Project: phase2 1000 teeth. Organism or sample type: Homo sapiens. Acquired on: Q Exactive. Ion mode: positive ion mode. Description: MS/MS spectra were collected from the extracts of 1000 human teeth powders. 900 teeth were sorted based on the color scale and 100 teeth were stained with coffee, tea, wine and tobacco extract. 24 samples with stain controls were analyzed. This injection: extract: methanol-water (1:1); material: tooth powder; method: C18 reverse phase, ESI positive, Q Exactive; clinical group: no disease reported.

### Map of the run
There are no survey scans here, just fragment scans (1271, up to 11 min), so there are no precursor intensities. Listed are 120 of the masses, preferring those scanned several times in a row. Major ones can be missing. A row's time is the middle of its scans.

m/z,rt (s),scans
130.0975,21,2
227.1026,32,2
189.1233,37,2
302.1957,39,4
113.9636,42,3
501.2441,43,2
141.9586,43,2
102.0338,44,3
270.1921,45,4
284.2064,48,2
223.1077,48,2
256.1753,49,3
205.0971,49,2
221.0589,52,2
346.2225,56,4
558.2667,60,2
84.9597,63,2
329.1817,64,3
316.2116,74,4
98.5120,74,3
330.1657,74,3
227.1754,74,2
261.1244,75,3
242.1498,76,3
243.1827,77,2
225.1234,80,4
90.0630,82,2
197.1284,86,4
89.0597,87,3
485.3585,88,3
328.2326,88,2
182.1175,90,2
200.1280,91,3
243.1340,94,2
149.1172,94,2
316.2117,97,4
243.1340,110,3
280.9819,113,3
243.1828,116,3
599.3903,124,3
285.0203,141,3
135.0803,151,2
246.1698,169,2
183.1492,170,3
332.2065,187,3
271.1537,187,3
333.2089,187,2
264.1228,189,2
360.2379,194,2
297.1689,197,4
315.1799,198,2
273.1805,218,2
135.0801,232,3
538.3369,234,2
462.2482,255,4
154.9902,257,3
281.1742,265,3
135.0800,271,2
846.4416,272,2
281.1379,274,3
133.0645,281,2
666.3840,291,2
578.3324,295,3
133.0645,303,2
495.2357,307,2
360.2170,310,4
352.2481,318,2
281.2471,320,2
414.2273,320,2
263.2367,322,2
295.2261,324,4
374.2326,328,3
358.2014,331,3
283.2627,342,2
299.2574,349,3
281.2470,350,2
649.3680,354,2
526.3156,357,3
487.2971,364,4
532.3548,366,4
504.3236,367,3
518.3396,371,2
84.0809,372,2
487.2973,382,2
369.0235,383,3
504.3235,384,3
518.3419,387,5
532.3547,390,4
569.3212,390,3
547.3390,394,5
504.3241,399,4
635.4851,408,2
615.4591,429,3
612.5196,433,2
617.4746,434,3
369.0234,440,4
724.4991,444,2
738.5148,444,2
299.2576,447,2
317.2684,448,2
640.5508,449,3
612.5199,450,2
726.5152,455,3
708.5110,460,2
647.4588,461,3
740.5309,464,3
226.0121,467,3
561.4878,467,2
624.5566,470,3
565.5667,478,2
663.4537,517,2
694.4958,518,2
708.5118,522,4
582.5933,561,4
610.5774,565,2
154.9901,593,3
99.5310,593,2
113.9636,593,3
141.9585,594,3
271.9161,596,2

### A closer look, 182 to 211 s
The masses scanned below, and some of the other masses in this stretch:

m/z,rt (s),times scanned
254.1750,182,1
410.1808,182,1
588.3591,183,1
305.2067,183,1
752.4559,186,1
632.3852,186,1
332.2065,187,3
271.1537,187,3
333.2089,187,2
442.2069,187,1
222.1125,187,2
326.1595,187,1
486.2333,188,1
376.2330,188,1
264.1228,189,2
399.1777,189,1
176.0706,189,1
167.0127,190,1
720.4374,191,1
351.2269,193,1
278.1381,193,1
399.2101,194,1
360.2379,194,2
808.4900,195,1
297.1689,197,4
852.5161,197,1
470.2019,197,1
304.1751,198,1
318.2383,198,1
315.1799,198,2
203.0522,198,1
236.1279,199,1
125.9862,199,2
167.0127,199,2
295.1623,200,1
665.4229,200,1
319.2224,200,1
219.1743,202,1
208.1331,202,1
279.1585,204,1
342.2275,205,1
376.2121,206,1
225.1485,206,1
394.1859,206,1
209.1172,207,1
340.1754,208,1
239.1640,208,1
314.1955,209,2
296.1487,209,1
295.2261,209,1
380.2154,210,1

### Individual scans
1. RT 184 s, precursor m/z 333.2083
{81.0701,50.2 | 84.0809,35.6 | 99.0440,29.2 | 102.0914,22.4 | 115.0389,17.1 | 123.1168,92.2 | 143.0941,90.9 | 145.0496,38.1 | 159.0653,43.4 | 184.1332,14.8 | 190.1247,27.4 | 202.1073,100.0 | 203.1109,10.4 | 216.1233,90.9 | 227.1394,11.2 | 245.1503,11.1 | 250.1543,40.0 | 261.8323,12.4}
Low-mass fragments fit 123.1168 C9H15+, 115.0389 C5H7O3+, 102.0914 C5H12NO+, 99.0440 C5H7O2+, 84.0809 C5H10N+, 81.0701 C6H9+. Commonly read as 84.0809 (lysine or pipecolate immonium), though other structures fit. Formula: undetermined. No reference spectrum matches.

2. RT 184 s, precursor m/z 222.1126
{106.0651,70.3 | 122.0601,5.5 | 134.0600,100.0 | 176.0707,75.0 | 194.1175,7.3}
Ion C12H16NO3+, likely [M+H]+ of C12H15NO3; structure open.
Fragment ions:
- 106.0651: C7H8N+ (loss of C5H8O3)
- 122.0601: C7H8NO+ (loss of C5H8O2)
- 134.0600: C8H8NO+ (loss of C4H8O2)
- 176.0707: C10H10NO2+ (loss of C2H6O)
- 194.1175: C11H16NO2+ (loss of CO)
Structure candidates for C12H15NO3 [M+H]+, most likely first:
- ethyl 3-(N-formylanilino)propanoate, CCOC(=O)CCN(C=O)c1ccccc1 (19%)
- something else (81%)

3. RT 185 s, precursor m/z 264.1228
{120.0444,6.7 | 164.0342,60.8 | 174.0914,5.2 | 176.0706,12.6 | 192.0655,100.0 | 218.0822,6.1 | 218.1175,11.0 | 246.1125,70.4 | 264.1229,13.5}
Ion C14H18NO4+, likely [M+H]+ of C14H17NO4; structure open.
Fragment ions:
- 120.0444: C7H6NO+ (loss of C7H12O3)
- 164.0342: C8H6NO3+ (loss of C6H12O)
- 174.0914: C11H12NO+ (loss of C3H6O3)
- 176.0706: C10H10NO2+ (loss of C4H8O2)
- 192.0655: C10H10NO3+ (loss of C4H8O)
- 218.1175: C13H16NO2+ (loss of CH2O2)
- 246.1125: C14H16NO3+ (loss of H2O)
- 264.1229: precursor

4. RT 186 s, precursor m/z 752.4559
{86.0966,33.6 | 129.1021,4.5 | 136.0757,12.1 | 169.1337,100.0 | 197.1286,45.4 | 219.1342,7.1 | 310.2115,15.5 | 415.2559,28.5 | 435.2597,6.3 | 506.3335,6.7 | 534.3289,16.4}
Low-mass fragments fit 169.1337 C9H17N2O+, 136.0757 C8H10NO+, 86.0966 C5H12N+. Commonly read as 86.0966 (leucine or isoleucine immonium), though other structures fit. Formula: undetermined. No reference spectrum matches.

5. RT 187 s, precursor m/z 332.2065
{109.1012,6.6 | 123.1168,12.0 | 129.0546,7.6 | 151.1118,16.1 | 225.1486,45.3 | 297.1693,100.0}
Ion formula C16H30NO6+; adduct and structure open.
Fragment ions:
- 109.1012: C8H13+
- 123.1168: C9H15+
- 129.0546: C6H9O3+
- 151.1118: C10H15O+ (loss of C6H15NO5)
- 225.1486: C13H21O3+ (loss of C3H9NO3)
- 297.1693: C16H25O5+ (loss of H2O + NH3)

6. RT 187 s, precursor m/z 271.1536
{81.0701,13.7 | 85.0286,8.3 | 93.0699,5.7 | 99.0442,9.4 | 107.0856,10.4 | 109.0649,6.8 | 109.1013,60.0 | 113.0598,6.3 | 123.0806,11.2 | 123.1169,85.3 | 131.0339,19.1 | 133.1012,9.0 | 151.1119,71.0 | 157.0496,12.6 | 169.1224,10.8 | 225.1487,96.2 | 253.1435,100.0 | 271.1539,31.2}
Ion formula C14H23O5+; adduct and structure open.
Fragment ions:
- 81.0701: C6H9+ (loss of C8H14O5)
- 85.0286: C4H5O2+ (loss of C10H18O3)
- 93.0699: C7H9+ (loss of C7H14O5)
- 99.0442: C5H7O2+ (loss of C9H16O3)
- 107.0856: C8H11+ (loss of C6H12O5)
- 109.0649: C7H9O+ (loss of C7H14O4)
- 109.1013: C8H13+ (loss of C6H10O5)
- 113.0598: C6H9O2+ (loss of C8H14O3)
- 123.0806: C8H11O+ (loss of C6H12O4)
- 123.1169: C9H15+ (loss of C5H8O5)
- 131.0339: C5H7O4+ (loss of C9H16O)
- 133.1012: C10H13+ (loss of C4H10O5)
- 151.1119: C10H15O+ (loss of C4H8O4)
- 157.0496: C7H9O4+ (loss of C7H14O)
- 169.1224: C10H17O2+ (loss of C4H6O3)
- 225.1487: C13H21O3+ (loss of CH2O2)
- 253.1435: C14H21O4+ (loss of H2O)
- 271.1539: precursor

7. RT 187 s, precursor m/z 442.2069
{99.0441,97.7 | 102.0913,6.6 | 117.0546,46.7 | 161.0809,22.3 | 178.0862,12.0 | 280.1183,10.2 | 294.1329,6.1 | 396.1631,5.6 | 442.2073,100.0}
Best ion formula, uncertain: C21H32NO9+.
Fragment ions:
- 99.0441: C5H7O2+
- 102.0913: C5H12NO+
- 117.0546: C5H9O3+
- 161.0809: C7H13O4+
- 178.0862: C10H12NO2+
- 280.1183: C14H18NO5+ (loss of C7H14O4)
- 294.1329: C15H20NO5+ (loss of C6H12O4)
- 442.2073: precursor

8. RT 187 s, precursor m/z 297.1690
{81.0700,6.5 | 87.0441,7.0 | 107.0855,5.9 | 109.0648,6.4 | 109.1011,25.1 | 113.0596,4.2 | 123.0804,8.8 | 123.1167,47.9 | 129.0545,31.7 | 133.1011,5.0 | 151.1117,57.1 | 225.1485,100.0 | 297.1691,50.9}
Best ion formula, uncertain: C16H25O5+.
Fragment ions:
- 81.0700: C6H9+
- 87.0441: C4H7O2+
- 107.0855: C8H11+ (loss of C8H14O5)
- 109.0648: C7H9O+ (loss of C9H16O4)
- 109.1011: C8H13+ (loss of C8H12O5)
- 113.0596: C6H9O2+ (loss of C10H16O3)
- 123.0804: C8H11O+ (loss of C8H14O4)
- 123.1167: C9H15+ (loss of C7H10O5)
- 129.0545: C6H9O3+ (loss of C10H16O2)
- 133.1011: C10H13+ (loss of C6H12O5)
- 151.1117: C10H15O+ (loss of C6H10O4)
- 225.1485: C13H21O3+ (loss of C3H4O2)
- 297.1691: precursor

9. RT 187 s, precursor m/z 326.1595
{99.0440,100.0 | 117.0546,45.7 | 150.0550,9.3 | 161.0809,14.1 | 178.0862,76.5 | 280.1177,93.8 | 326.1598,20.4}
Ion formula C16H24NO6+; adduct and structure open. Class: Benzene and substituted derivatives.
Fragment ions:
- 99.0440: C5H7O2+
- 117.0546: C5H9O3+
- 150.0550: C8H8NO2+ (loss of C8H16O4)
- 161.0809: C7H13O4+ (loss of C9H11NO2)
- 178.0862: C10H12NO2+ (loss of C6H12O4)
- 280.1177: C14H18NO5+ (loss of C2H6O)
- 326.1598: precursor

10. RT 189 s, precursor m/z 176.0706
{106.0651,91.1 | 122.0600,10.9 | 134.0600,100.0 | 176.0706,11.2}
Ion formula C10H10NO2+; adduct and structure open.
Fragment ions:
- 106.0651: C7H8N+ (loss of C3H2O2)
- 122.0600: C7H8NO+ (loss of C3H2O)
- 134.0600: C8H8NO+ (loss of C2H2O)
- 176.0706: precursor

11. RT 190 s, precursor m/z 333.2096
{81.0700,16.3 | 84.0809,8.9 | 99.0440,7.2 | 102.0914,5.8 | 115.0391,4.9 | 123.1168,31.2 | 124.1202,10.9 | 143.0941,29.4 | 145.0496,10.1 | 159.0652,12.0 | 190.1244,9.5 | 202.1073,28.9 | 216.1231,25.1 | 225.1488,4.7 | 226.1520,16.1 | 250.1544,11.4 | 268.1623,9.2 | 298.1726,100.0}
Best ion formula, uncertain: C16H30NO6+. What was isolated is the M+1 isotope of that ion.

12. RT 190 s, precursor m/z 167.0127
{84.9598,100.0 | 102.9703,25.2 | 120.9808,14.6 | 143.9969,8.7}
Reads as inorganic or metal-containing ion.

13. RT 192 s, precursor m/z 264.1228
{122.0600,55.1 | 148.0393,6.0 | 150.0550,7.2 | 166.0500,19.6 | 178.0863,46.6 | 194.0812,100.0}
Ion formula C14H18NO4+; adduct and structure open.
Fragment ions:
- 122.0600: C7H8NO+ (loss of C7H10O3)
- 148.0393: C8H6NO2+ (loss of C6H12O2)
- 150.0550: C8H8NO2+ (loss of C6H10O2)
- 166.0500: C8H8NO3+ (loss of C6H10O)
- 178.0863: C10H12NO2+ (loss of C4H6O2)
- 194.0812: C10H12NO3+ (loss of C4H6O)

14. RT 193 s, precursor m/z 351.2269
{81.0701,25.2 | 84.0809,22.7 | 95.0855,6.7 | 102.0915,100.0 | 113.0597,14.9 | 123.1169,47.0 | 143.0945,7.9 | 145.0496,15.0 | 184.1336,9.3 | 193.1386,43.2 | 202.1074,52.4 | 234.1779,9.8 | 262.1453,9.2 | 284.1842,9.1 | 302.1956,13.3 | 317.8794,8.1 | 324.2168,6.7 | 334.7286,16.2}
Best ion formula, uncertain: C19H31N2O4+.
Fragment ions:
- 81.0701: C6H9+
- 84.0809: C5H10N+
- 95.0855: C7H11+
- 102.0915: C5H12NO+
- 113.0597: C6H9O2+
- 123.1169: C9H15+
- 145.0496: C6H9O4+
- 184.1336: C10H18NO2+ (loss of C9H13NO2)
- 202.1074: C9H16NO4+ (loss of C10H15N)
- 284.1842: C15H26NO4+ (loss of C4H5N)
- 324.2168: C18H30NO4+ (loss of HCN)
Structure candidates for C19H32N2O5 [M+H-H2O]+, most likely first:
- O=C(O)CCCCCCC1C(=O)NC(=O)N1CCC(O)C1CCCCC1 (26%)
- something else (74%)

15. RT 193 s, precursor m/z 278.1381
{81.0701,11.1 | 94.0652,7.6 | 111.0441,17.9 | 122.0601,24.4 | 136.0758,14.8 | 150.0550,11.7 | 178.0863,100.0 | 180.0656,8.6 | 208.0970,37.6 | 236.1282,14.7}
Ion C15H20NO4+, likely [M+H]+ of C15H19NO4; structure open.
Fragment ions:
- 81.0701: C6H9+ (loss of C9H11NO4)
- 94.0652: C6H8N+ (loss of C9H12O4)
- 111.0441: C6H7O2+ (loss of C9H13NO2)
- 122.0601: C7H8NO+ (loss of C8H12O3)
- 136.0758: C8H10NO+ (loss of C7H10O3)
- 150.0550: C8H8NO2+ (loss of C7H12O2)
- 178.0863: C10H12NO2+ (loss of C5H8O2)
- 180.0656: C9H10NO3+ (loss of C6H10O)
- 208.0970: C11H14NO3+ (loss of C4H6O)
- 236.1282: C13H18NO3+ (loss of C2H2O)

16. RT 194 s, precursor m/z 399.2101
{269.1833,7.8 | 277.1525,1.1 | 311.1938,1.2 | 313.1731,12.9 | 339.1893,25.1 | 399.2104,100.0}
Ion C17H32N2NaO7+, likely [M+Na]+ of C17H32N2O7; structure open. Class: Carboxylic acids and derivatives.
Fragment ions:
- 269.1833: C12H26N2NaO3+ (loss of C5H6O4)
- 277.1525: C13H22N2NaO3+ (loss of C4H10O4)
- 311.1938: C14H28N2NaO4+ (loss of C3H4O3)
- 313.1731: C13H26N2NaO5+ (loss of C4H6O2)
- 339.1893: C15H28N2NaO5+ (loss of C2H4O2)
- 399.2104: precursor

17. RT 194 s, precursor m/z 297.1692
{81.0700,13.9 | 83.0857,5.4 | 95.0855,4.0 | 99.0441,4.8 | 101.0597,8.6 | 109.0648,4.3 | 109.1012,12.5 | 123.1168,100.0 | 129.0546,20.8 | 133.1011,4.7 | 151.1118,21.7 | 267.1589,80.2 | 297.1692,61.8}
Best ion formula, uncertain: C16H25O5+.
Fragment ions:
- 81.0700: C6H9+
- 83.0857: C6H11+
- 95.0855: C7H11+
- 99.0441: C5H7O2+ (loss of C11H18O3)
- 101.0597: C5H9O2+ (loss of C11H16O3)
- 109.0648: C7H9O+ (loss of C9H16O4)
- 109.1012: C8H13+ (loss of C8H12O5)
- 123.1168: C9H15+ (loss of C7H10O5)
- 129.0546: C6H9O3+ (loss of C10H16O2)
- 133.1011: C10H13+ (loss of C6H12O5)
- 151.1118: C10H15O+ (loss of C6H10O4)
- 267.1589: C15H23O4+ (loss of CH2O)
- 297.1692: precursor

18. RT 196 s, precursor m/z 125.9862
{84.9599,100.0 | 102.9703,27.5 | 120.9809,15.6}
Reads as calcium adduct ion (CaC3H4NO2+).

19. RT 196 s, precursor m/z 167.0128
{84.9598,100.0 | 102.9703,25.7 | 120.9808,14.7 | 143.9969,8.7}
Reads as inorganic or metal-containing ion.

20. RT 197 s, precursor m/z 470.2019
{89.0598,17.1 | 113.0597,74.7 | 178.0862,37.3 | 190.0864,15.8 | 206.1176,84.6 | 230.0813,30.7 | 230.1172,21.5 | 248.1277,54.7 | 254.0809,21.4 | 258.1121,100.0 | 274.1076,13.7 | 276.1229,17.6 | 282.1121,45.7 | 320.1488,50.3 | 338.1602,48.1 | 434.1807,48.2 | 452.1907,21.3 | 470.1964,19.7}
Best ion formula, uncertain: C22H32NO10+.
Fragment ions:
- 89.0598: C4H9O2+
- 113.0597: C6H9O2+
- 178.0862: C10H12NO2+
- 190.0864: C11H12NO2+
- 206.1176: C12H16NO2+
- 230.0813: C13H12NO3+
- 230.1172: C14H16NO2+
- 248.1277: C14H18NO3+
- 254.0809: C15H12NO3+
- 258.1121: C15H16NO3+
- 274.1076: C15H16NO4+ (loss of C7H16O6)
- 276.1229: C15H18NO4+ (loss of C7H14O6)
- 320.1488: C17H22NO5+ (loss of C5H10O5)
- 338.1602: C17H24NO6+ (loss of C5H8O4)
- 434.1807: C22H28NO8+ (loss of 2 H2O)
- 452.1907: C22H30NO9+ (loss of H2O)
- 470.1964: precursor

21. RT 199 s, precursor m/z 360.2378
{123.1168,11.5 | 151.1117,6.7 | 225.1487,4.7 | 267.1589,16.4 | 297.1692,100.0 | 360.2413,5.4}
Best ion formula, uncertain: C18H34NO6+.
Fragment ions:
- 123.1168: C9H15+
- 151.1117: C10H15O+
- 225.1487: C13H21O3+ (loss of C5H13NO3)
- 267.1589: C15H23O4+
- 297.1692: C16H25O5+
- 360.2413: precursor

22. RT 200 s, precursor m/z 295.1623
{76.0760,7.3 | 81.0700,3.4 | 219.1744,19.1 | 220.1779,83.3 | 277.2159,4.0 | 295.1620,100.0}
Best ion formula, uncertain: C13H24N2NaO4+. Another ion of the same compound would help confirm this.
Fragment ions:
- 76.0760: C3H10NO+
- 81.0700: C6H9+
- 295.1620: precursor

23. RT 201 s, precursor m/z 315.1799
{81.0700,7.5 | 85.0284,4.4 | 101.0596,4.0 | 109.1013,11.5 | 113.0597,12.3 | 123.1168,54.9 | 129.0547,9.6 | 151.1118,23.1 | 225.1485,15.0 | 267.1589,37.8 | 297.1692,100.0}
Ion formula C16H27O6+; adduct and structure open.
Fragment ions:
- 81.0700: C6H9+
- 85.0284: C4H5O2+
- 101.0596: C5H9O2+
- 109.1013: C8H13+
- 113.0597: C6H9O2+
- 123.1168: C9H15+ (loss of C7H12O6)
- 129.0547: C6H9O3+ (loss of C10H18O3)
- 151.1118: C10H15O+ (loss of C6H12O5)
- 225.1485: C13H21O3+ (loss of C3H6O3)
- 267.1589: C15H23O4+ (loss of CH4O2)
- 297.1692: C16H25O5+ (loss of H2O)

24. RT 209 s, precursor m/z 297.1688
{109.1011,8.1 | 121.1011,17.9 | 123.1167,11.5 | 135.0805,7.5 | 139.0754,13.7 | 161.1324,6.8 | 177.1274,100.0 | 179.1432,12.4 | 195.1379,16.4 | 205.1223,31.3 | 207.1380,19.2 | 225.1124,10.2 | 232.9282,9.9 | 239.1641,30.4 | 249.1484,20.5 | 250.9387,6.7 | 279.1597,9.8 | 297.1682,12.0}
Best ion formula, uncertain: C16H25O5+. Another ion of the same compound would help confirm this.
Fragment ions:
- 109.1011: C8H13+ (loss of C8H12O5)
- 121.1011: C9H13+ (loss of C7H12O5)
- 123.1167: C9H15+ (loss of C7H10O5)
- 135.0805: C9H11O+ (loss of C7H14O4)
- 139.0754: C8H11O2+ (loss of C8H14O3)
- 161.1324: C12H17+ (loss of C4H8O5)
- 177.1274: C12H17O+ (loss of C4H8O4)
- 179.1432: C12H19O+ (loss of C4H6O4)
- 195.1379: C12H19O2+ (loss of C4H6O3)
- 205.1223: C13H17O2+ (loss of C3H8O3)
- 207.1380: C13H19O2+ (loss of C3H6O3)
- 225.1124: C12H17O4+ (loss of C4H8O)
- 239.1641: C14H23O3+ (loss of C2H2O2)
- 249.1484: C15H21O3+ (loss of CH4O2)
- 279.1597: C16H23O4+ (loss of H2O)
- 297.1682: precursor

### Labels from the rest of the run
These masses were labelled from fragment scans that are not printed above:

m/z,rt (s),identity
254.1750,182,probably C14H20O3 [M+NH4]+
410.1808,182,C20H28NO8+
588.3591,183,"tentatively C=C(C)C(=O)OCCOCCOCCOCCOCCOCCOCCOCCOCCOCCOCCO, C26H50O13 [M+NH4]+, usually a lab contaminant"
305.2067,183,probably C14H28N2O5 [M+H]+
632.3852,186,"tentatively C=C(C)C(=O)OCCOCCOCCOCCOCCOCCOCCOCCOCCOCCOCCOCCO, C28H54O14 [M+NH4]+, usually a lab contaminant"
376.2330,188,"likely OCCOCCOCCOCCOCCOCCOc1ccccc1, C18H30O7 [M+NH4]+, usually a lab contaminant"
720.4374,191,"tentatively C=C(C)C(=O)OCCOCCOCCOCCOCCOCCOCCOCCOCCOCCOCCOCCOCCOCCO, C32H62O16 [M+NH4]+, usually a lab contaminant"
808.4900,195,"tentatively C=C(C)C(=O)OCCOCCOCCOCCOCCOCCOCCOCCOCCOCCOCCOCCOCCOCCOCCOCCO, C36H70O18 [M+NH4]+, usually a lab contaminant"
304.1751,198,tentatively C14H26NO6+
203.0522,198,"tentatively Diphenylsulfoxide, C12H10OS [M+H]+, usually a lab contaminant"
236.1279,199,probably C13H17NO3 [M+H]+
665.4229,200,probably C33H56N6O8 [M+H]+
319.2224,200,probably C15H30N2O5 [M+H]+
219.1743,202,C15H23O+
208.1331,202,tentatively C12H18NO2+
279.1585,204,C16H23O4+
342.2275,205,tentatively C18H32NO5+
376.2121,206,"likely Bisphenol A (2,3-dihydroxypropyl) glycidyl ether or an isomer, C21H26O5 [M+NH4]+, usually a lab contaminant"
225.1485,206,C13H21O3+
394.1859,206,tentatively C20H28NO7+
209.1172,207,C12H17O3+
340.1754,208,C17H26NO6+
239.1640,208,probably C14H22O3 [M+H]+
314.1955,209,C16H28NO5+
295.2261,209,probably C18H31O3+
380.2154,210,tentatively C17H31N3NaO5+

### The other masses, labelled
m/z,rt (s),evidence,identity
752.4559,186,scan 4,unknown
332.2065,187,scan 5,C16H30NO6+
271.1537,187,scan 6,C14H23O5+
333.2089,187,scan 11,perhaps an isotope peak of C16H30NO6+
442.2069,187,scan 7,tentatively C21H32NO9+
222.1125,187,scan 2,probably C12H15NO3 [M+H]+
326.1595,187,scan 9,C16H24NO6+
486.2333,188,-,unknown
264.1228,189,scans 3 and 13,probably C14H17NO4 [M+H]+
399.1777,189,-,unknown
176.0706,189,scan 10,C10H10NO2+
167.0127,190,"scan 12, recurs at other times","probably an inorganic or metal-containing ion (perhaps background, or a peak's tail)"
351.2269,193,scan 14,tentatively C19H31N2O4+
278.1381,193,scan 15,probably C15H19NO4 [M+H]+
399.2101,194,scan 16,probably C17H32N2O7 [M+Na]+
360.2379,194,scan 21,tentatively C18H34NO6+
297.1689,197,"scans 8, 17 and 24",tentatively C16H25O5+
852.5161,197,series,"likely an ethoxylated polymer, in a series 44.026 Da apart in neutral mass"
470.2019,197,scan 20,tentatively C22H32NO10+
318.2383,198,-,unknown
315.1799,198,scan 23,C16H27O6+
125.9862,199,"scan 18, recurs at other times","probably a calcium adduct ion (perhaps background, or a peak's tail)"
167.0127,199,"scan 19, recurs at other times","probably an inorganic or metal-containing ion (perhaps background, or a peak's tail)"
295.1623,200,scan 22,tentatively C13H24N2NaO4+
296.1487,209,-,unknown